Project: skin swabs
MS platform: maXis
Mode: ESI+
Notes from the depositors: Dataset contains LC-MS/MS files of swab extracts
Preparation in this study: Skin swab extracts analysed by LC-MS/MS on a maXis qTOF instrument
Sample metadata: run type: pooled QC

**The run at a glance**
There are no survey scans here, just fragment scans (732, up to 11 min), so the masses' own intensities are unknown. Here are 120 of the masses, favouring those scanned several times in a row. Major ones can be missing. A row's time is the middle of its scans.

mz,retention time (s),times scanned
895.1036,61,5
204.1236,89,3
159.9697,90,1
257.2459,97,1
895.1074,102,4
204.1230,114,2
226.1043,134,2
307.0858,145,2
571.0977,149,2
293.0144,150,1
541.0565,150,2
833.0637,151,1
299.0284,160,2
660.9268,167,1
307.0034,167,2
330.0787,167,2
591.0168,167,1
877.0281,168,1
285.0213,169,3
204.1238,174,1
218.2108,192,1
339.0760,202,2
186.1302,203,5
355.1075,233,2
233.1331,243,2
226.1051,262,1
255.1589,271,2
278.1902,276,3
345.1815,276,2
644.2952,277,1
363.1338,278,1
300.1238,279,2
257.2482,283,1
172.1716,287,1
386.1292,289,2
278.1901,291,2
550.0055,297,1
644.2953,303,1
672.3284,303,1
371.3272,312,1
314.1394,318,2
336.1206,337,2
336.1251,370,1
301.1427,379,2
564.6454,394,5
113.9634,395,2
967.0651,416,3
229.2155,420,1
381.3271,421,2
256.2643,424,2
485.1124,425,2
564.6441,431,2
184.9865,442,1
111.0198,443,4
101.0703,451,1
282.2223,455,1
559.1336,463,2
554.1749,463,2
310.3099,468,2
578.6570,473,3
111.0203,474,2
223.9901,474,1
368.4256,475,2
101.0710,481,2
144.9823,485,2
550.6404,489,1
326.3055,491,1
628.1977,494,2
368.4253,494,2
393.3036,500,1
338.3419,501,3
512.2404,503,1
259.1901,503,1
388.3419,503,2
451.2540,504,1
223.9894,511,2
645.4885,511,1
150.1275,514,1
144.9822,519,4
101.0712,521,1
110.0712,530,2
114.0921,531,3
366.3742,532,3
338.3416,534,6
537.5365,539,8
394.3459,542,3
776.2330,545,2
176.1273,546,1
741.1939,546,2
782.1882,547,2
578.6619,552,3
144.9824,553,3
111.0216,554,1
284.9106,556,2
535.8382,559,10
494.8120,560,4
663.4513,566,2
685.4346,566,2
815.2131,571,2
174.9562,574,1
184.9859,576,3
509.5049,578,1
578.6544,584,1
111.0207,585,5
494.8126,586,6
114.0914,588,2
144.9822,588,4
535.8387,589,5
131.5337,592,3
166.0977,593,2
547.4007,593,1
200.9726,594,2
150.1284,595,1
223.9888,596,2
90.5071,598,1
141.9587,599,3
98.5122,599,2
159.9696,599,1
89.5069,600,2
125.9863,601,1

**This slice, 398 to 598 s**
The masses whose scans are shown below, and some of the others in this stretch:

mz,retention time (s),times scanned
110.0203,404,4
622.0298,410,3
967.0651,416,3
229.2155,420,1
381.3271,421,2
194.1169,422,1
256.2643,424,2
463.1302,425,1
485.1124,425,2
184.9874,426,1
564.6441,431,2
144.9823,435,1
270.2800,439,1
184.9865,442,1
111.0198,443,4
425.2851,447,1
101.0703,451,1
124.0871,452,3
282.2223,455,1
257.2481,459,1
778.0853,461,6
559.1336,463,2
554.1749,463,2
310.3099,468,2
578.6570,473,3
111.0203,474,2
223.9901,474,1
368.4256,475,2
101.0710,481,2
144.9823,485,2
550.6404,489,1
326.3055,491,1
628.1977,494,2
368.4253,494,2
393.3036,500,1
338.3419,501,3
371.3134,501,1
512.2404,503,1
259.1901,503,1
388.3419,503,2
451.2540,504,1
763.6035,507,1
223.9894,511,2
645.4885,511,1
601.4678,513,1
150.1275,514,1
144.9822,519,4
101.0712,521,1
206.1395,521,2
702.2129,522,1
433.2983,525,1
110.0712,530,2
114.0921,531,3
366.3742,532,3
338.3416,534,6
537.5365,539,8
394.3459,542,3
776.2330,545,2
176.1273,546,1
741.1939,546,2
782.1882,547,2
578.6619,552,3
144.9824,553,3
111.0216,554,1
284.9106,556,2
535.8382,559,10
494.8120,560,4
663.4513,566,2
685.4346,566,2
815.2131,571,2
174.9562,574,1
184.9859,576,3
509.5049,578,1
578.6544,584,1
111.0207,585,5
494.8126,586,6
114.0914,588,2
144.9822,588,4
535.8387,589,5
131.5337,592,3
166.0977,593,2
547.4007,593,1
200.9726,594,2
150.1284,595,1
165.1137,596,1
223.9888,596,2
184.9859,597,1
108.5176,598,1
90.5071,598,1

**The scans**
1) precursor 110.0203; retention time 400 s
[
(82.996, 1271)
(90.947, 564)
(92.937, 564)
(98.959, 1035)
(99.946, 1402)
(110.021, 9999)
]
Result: Likely inorganic or metal-containing ion. A better scan would help confirm this. (p = 0.78)

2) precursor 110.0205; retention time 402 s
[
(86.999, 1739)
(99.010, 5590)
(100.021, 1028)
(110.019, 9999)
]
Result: Likely inorganic or metal-containing ion. A better scan would help confirm this. (p = 0.80)

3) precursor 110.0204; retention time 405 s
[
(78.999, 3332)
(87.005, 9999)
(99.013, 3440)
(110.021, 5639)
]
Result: Likely inorganic or metal-containing ion. A better scan would help confirm this. (p = 0.80)

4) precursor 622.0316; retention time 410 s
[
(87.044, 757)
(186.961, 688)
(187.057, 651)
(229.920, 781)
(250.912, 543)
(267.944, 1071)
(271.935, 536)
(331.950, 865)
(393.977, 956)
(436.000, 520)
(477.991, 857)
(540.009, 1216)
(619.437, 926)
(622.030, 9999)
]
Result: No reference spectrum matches. Formula: undetermined.

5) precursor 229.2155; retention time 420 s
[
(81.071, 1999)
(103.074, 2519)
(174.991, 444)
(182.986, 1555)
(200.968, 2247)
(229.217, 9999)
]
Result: C14H29O2+; most likely C14H28O2 as [M+H]+. No structure assigned. (p = 0.77).
Possible structures for C14H28O2 [M+H]+ (probability):
  Dodecyl acetate, CCCCCCCCCCCCOC(C)=O (33%)
  7-methyloctyl 3-methylbutanoate, CC(C)CCCCCCOC(=O)CC(C)C (6%)
  Nonyl isovalerate, CCCCCCCCCOC(=O)CC(C)C (5%)
  7-methyloctyl pentanoate, CCCCC(=O)OCCCCCCC(C)C (4%)
  none of these (52%)
Peak formulas, by exact mass:
  229.217: C14H29O2+ precursor
  103.074: C5H11O2+ (loss of C9H18)
  81.071: C6H9+

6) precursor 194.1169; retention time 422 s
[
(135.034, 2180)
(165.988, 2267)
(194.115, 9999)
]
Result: Ion formula probably C11H16NO2+. A better scan would help confirm this.

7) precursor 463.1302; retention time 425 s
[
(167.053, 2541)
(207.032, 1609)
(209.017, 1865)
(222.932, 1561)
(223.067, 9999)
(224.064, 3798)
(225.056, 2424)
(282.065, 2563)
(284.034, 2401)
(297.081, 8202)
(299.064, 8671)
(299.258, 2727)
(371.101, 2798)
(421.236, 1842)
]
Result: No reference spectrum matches. Ranked ion formulas (unconfirmed): C16H23N4O12+ 0.18.

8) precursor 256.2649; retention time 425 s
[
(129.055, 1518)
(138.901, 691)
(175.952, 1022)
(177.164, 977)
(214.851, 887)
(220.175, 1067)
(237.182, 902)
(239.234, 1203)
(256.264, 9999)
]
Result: Ion formula probably C16H34NO+. A better scan would help confirm this.

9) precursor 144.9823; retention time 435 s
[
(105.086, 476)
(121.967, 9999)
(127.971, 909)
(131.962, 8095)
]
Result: Ion formula probably C5H2N2NaS+. A better scan would help confirm this. Much of the strong signal is not assigned to this ion.

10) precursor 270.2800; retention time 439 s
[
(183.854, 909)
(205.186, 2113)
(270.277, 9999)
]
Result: Ion formula probably C17H36NO+. A better scan would help confirm this.

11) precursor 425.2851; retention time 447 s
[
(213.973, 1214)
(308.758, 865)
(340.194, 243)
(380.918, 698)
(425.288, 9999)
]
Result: Ion formula probably C22H42NaO6+. Another ion of the same compound would help confirm this.

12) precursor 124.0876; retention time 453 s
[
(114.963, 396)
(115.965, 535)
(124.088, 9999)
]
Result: Ion formula probably C6H10N3+. A better scan would help confirm this.

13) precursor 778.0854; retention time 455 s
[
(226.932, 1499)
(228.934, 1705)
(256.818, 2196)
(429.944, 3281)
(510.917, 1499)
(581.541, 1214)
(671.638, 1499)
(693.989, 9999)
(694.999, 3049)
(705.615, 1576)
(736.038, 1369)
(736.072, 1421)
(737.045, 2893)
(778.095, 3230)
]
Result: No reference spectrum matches. Formula: undetermined. Mass differences fit C2H2O to 736.072, C3H6 to 736.038.

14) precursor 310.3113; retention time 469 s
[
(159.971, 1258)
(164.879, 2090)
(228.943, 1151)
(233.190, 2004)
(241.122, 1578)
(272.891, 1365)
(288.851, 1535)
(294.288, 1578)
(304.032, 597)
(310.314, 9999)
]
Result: Ion formula probably C20H40NO+. A better scan would help confirm this.

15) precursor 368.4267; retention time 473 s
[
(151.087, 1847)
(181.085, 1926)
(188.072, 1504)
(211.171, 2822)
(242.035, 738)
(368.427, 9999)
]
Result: Ion formula probably C25H54N+. A better scan would help confirm this.

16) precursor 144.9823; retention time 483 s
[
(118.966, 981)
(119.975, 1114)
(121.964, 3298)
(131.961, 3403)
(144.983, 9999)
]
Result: Ion formula probably C5H2N2NaS+.

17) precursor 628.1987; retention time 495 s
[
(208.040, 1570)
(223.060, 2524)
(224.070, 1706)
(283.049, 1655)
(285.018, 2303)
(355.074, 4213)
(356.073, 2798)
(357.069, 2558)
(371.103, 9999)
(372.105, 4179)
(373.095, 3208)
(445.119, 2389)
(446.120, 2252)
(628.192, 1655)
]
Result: Likely siloxane background ion. A better scan would help confirm this. (p = 0.87)

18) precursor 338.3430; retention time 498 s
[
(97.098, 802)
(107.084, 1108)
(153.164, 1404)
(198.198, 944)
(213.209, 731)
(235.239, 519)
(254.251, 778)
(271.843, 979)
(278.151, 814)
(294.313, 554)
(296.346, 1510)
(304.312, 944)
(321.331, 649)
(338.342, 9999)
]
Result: Tentatively the lipid FA 22:1 amide (C22H43NO, [M+H]+). A better scan would help confirm this. (p = 0.67).
Peak formulas, by exact mass:
  338.342: C22H44NO+ precursor
  294.313: C20H40N+ (loss of C2H4O)
  235.239: C17H31+ (loss of C5H13NO)
  153.164: C11H21+ (loss of C11H23NO)
  107.084: C8H11+

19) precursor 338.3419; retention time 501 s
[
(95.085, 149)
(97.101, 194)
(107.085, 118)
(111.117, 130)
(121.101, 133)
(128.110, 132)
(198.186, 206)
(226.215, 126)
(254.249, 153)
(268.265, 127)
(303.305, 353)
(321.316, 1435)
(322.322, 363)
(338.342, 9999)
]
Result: [M+H]+ of FA 22:1 amide, C22H43NO. (p = 0.95).
Peak formulas, by exact mass:
  338.342: C22H44NO+ precursor
  321.316: C22H41O+ (loss of NH3)
  303.305: C22H39+ (loss of H2O + NH3)
  268.265: C17H34NO+ (loss of C5H10)
  254.249: C16H32NO+ (loss of C6H12)
  226.215: C14H28NO+ (loss of C8H16)
  198.186: C12H24NO+ (loss of C10H20)
  121.101: C9H13+
  111.117: C8H15+
  107.085: C8H11+
  97.101: C7H13+
  95.085: C7H11+

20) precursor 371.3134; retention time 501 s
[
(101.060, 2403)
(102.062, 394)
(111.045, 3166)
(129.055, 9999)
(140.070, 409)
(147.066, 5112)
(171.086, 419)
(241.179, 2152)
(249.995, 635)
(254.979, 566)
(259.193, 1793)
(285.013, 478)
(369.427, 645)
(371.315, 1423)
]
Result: [M+H]+ of C22H42O4. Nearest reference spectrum Di(2-ethylhexyl) adipate, CCCCC(CC)COC(=O)CCCCC(=O)OCC(CC)CCCC; the fit is partial, so an isomer is as likely. Compound class: Fatty Acyls.
Peak formulas, by exact mass:
  371.315: C22H43O4+ precursor
  241.179: C14H25O3+ (loss of C8H18O)
  147.066: C6H11O4+
  129.055: C6H9O3+
  111.045: C6H7O2+
  101.060: C5H9O2+

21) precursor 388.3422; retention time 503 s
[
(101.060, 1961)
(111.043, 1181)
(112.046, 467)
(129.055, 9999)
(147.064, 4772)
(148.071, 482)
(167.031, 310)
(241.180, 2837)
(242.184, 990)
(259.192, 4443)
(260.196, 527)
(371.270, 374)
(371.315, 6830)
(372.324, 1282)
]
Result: Comes out with scan 20, and the two masses fit one molecule, C22H42O4, as [M+H]+ there and [M+NH4]+ here. That would make the ion C22H46NO4+.
Peak formulas, by exact mass:
  371.315: C22H43O4+ (loss of NH3)
  259.192: C14H27O4+ (loss of C8H19N)
  147.064: C6H11O4+
  129.055: C6H9O3+
  111.043: C6H7O2+
  101.060: C5H9O2+

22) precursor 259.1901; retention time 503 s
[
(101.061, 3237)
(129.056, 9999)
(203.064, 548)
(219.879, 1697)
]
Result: Tentatively dibutyladipate, CCCCOC(=O)CCCCC(=O)OCCCC or a related isomer (C14H26O4, [M+H]+). (p = 0.64). Likely class: Fatty Acyls.
Possible structures for C14H26O4 [M+H]+ (probability):
  dibutyladipate, CCCCOC(=O)CCCCC(=O)OCCCC (47%)
  Diisobutyl adipate, CC(C)COC(=O)CCCCC(=O)OCC(C)C (10%)
  none of these (43%)
Peak formulas, by exact mass:
  129.056: C6H9O3+ (loss of C8H18O)
  101.061: C5H9O2+ (loss of C9H18O2)

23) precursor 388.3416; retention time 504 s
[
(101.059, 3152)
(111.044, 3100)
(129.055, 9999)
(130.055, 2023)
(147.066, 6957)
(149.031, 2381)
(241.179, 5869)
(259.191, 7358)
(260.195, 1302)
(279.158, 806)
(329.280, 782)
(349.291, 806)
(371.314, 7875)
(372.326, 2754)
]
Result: Comes out with scan 20, and together they fit one molecule, C22H42O4, as [M+H]+ there and [M+NH4]+ here. Likely Di(2-ethylhexyl) adipate, CCCCC(CC)COC(=O)CCCCC(=O)OCC(CC)CCCC (C22H42O4, [M+NH4]+). (p = 0.81). Likely class: Fatty Acyls.
Possible structures for C22H42O4 [M+NH4]+ (probability):
  Di(2-ethylhexyl) adipate, CCCCC(CC)COC(=O)CCCCC(=O)OCC(CC)CCCC (81%)
  Dioctyl adipate, CCCCCCCCOC(=O)CCCCC(=O)OCCCCCCCC (7%)
  none of these (12%)
Peak formulas, by exact mass:
  371.314: C22H43O4+ (loss of NH3)
  259.191: C14H27O4+ (piece *OC(=O)CCCCC(=O)OCC(CC)CCCC)
  147.066: C6H11O4+
  129.055: C6H9O3+
  111.044: C6H7O2+
  101.059: C5H9O2+

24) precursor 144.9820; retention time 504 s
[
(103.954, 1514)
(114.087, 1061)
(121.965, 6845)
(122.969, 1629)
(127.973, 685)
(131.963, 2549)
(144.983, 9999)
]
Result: Likely inorganic or metal-containing ion. (p = 0.80)

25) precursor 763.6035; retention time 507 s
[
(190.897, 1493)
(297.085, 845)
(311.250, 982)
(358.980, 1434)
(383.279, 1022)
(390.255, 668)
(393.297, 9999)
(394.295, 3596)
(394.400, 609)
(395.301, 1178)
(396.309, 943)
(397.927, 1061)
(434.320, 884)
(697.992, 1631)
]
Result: Comes out with scan 23, and the two masses fit one molecule, C22H42O4, as [M+NH4]+ there and [2M+Na]+ here. Tentatively Di(2-ethylhexyl) adipate, CCCCC(CC)COC(=O)CCCCC(=O)OCC(CC)CCCC or a related isomer (C22H42O4, [2M+Na]+). Another ion of the same compound would help confirm this. (p = 0.53)

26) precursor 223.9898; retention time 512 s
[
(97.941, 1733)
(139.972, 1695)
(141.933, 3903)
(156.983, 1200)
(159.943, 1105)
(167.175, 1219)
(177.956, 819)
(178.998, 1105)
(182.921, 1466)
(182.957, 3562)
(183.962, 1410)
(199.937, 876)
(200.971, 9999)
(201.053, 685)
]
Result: Likely inorganic or metal-containing ion. A better scan would help confirm this. (p = 0.75)

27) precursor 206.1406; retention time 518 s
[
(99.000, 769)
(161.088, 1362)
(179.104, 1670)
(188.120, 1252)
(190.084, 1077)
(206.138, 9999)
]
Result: Ion formula probably C9H20NO4+. A better scan would help confirm this.

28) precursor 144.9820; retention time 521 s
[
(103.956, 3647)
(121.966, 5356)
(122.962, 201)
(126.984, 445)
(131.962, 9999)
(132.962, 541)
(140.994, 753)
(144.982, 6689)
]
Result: Likely inorganic or metal-containing ion. (p = 0.80)

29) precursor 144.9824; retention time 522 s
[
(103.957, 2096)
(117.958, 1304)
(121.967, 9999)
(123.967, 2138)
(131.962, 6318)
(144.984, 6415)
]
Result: Likely inorganic or metal-containing ion. (p = 0.80)

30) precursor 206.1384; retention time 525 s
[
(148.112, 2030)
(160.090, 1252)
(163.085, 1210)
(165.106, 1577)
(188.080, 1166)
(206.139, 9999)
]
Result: Composition C9H20NO4+; not identified further. A better scan would help confirm this.

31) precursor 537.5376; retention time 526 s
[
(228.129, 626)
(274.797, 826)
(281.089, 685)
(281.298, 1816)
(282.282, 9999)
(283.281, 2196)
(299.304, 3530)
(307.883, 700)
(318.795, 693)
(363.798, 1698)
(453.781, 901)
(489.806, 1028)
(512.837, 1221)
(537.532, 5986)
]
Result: Tentatively N-[2-(hexadecanoylamino)ethyl]hexadecanamide, CCCCCCCCCCCCCCCC(=O)NCCNC(=O)CCCCCCCCCCCCCCC or a related isomer (C34H68N2O2, [M+H]+). (p = 0.63). Likely class: Fatty Acyls. A better scan would help confirm this.
Peak formulas, by exact mass:
  537.532: C34H69N2O2+ precursor
  299.304: C18H39N2O+
  282.282: C18H36NO+
  281.298: C18H37N2+

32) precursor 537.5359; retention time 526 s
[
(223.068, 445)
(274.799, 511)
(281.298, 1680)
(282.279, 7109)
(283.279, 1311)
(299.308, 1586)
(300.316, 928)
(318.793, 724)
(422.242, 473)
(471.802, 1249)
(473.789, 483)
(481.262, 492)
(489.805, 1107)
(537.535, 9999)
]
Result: Ion formula probably C34H69N2O2+. (p = 0.58).
Possible structures for C34H68N2O2 [M+H]+ (probability):
  N-[2-(hexadecanoylamino)ethyl]hexadecanamide, CCCCCCCCCCCCCCCC(=O)NCCNC(=O)CCCCCCCCCCCCCCC (39%)
  none of these (61%)
Peak formulas, by exact mass:
  537.535: C34H69N2O2+ precursor
  299.308: C18H39N2O+
  282.279: C18H36NO+

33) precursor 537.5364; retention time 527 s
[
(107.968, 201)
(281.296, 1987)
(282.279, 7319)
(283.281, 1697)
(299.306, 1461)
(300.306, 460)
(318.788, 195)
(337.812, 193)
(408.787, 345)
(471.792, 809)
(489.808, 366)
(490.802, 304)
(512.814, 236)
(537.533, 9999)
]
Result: Tentatively N-[2-(hexadecanoylamino)ethyl]hexadecanamide, CCCCCCCCCCCCCCCC(=O)NCCNC(=O)CCCCCCCCCCCCCCC or a related isomer (C34H68N2O2, [M+H]+). (p = 0.63). Likely class: Fatty Acyls. A better scan would help confirm this.
Peak formulas, by exact mass:
  537.533: C34H69N2O2+ precursor
  299.306: C18H39N2O+
  282.279: C18H36NO+
  281.296: C18H37N2+

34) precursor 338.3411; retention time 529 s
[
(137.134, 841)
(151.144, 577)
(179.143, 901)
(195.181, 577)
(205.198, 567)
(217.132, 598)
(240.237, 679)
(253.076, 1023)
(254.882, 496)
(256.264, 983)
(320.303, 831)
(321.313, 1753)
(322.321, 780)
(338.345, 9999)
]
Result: C22H44NO+; most likely C22H43NO as [M+H]+. No structure assigned.

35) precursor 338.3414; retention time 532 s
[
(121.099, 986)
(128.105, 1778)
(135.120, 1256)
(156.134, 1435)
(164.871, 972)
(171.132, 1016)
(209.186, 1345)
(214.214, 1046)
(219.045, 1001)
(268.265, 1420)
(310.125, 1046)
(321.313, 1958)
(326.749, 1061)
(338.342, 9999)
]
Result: Ion formula probably C22H44NO+.

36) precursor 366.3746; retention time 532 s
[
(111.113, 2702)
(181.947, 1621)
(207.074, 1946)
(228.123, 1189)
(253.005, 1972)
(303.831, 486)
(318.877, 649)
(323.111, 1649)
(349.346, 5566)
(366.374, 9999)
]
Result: Ion formula probably C24H48NO+.

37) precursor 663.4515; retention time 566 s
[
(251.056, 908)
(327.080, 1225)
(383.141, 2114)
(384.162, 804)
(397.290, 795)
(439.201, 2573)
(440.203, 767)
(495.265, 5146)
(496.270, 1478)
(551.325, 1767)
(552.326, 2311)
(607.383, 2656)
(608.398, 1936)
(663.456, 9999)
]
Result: Level 3: C42H63O4P | [M+H]+ | Tris(2,4-di-tert-butylphenyl)phosphate or isomer | CC(C)(C)c1ccc(OP(=O)(Oc2ccc(C(C)(C)C)cc2C(C)(C)C)Oc2ccc(C(C)(C)C)cc2C(C)(C)C)c(C(C)(C)C)c1. Belongs to Organic phosphoric acids and derivatives.
Peak formulas, by exact mass:
  663.456: C42H64O4P+ precursor
  551.325: C34H48O4P+ (loss of C8H16)
  495.265: C30H40O4P+ (loss of C12H24)
  439.201: C26H32O4P+
  383.141: C22H24O4P+

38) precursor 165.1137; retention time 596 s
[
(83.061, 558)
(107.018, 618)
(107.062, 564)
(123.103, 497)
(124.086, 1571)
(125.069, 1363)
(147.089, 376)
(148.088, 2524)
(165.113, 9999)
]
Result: Composition C8H13N4+; not identified further. (p = 1.00).
Peak formulas, by exact mass:
  165.113: C8H13N4+ precursor
  148.088: C8H10N3+ (loss of NH3)
  124.086: C6H10N3+ (loss of C2H3N)
  107.062: C6H7N2+ (loss of C2H6N2)
  83.061: C4H7N2+ (loss of C4H6N2)

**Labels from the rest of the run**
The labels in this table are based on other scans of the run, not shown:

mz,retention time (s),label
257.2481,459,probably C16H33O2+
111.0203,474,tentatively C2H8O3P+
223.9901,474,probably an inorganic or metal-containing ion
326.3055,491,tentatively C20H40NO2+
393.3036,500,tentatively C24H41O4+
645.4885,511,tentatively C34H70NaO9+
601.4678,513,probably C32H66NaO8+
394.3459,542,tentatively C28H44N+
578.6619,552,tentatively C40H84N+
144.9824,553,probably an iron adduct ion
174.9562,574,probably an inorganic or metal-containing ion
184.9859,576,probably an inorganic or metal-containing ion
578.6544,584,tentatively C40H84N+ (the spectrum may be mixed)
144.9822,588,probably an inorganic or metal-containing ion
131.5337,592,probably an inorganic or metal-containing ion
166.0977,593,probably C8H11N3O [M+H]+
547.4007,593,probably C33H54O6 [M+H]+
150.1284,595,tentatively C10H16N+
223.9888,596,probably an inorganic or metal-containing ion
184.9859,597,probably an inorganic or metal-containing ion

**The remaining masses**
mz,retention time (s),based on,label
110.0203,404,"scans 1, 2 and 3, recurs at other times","probably an inorganic or metal-containing ion (perhaps background, or a peak's tail)"
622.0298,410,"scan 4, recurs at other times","unknown (perhaps background, or a peak's tail)"
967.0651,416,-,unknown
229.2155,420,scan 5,probably C14H28O2 [M+H]+
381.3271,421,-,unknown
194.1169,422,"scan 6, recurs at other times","tentatively C11H16NO2+ (perhaps background, or a peak's tail)"
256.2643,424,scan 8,tentatively C16H34NO+
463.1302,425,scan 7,unknown
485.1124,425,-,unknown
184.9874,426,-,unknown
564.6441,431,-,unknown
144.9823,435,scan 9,tentatively C5H2N2NaS+ (the spectrum may be mixed)
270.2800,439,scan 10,tentatively C17H36NO+
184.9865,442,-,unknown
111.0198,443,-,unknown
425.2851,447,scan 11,tentatively C22H42NaO6+
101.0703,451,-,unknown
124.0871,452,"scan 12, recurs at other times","tentatively C6H10N3+ (perhaps background, or a peak's tail)"
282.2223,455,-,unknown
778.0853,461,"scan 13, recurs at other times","unknown (perhaps background, or a peak's tail)"
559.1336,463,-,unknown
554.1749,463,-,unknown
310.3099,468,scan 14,tentatively C20H40NO+
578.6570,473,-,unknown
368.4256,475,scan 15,tentatively C25H54N+
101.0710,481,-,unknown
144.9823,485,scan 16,tentatively C5H2N2NaS+
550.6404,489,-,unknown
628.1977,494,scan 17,probably a siloxane background ion
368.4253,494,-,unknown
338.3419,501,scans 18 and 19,"FA 22:1 amide, C22H43NO [M+H]+, usually a lab contaminant"
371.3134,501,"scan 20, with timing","probably [M+H]+ of the molecule that gives 388.3419 (likely Di(2-ethylhexyl) adipate), usually a lab contaminant"
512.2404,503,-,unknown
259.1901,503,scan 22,"tentatively dibutyladipate or an isomer, C14H26O4 [M+H]+, usually a lab contaminant"
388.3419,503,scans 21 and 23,"likely Di(2-ethylhexyl) adipate, C22H42O4 [M+NH4]+, usually a lab contaminant"
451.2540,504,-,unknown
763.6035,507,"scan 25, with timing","probably [2M+Na]+ of the molecule that gives 388.3419 (likely Di(2-ethylhexyl) adipate), usually a lab contaminant"
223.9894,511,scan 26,probably an inorganic or metal-containing ion
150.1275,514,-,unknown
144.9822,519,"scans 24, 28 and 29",probably an inorganic or metal-containing ion
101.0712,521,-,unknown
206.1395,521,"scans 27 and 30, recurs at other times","tentatively C9H20NO4+ (perhaps background, or a peak's tail)"
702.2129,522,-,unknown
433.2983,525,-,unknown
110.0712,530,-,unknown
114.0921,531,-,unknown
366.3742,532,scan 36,tentatively C24H48NO+
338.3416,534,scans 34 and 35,probably C22H43NO [M+H]+
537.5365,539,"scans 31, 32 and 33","tentatively N-[2-(hexadecanoylamino)ethyl]hexadecanamide or an isomer, C34H68N2O2 [M+H]+, usually a lab contaminant"
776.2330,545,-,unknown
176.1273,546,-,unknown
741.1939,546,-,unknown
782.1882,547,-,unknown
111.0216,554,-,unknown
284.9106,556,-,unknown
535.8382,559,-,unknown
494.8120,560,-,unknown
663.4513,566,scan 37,"tentatively Tris(2,4-di-tert-butylphenyl)phosphate or an isomer, C42H63O4P [M+H]+, usually a lab contaminant"
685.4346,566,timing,"probably [M+Na]+ of the molecule that gives 663.4513 (tentatively Tris(2,4-di-tert-butylphenyl)phosphate or an isomer), usually a lab contaminant"
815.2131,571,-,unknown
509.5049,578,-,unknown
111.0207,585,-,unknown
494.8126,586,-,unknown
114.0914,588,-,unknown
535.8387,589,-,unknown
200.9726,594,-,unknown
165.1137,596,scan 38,C8H13N4+
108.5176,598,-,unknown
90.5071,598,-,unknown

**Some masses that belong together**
- At 503 s, 3 masses probably come from one molecule, likely Di(2-ethylhexyl) adipate (C22H42O4), usually a lab contaminant: 388.3419 [M+NH4]+, 371.3134 [M+H]+ and 763.6035 [2M+Na]+.
- At 566 s, 2 masses probably come from one molecule, tentatively Tris(2,4-di-tert-butylphenyl)phosphate or an isomer (C42H63O4P), usually a lab contaminant: 663.4513 [M+H]+ and 685.4346 [M+Na]+.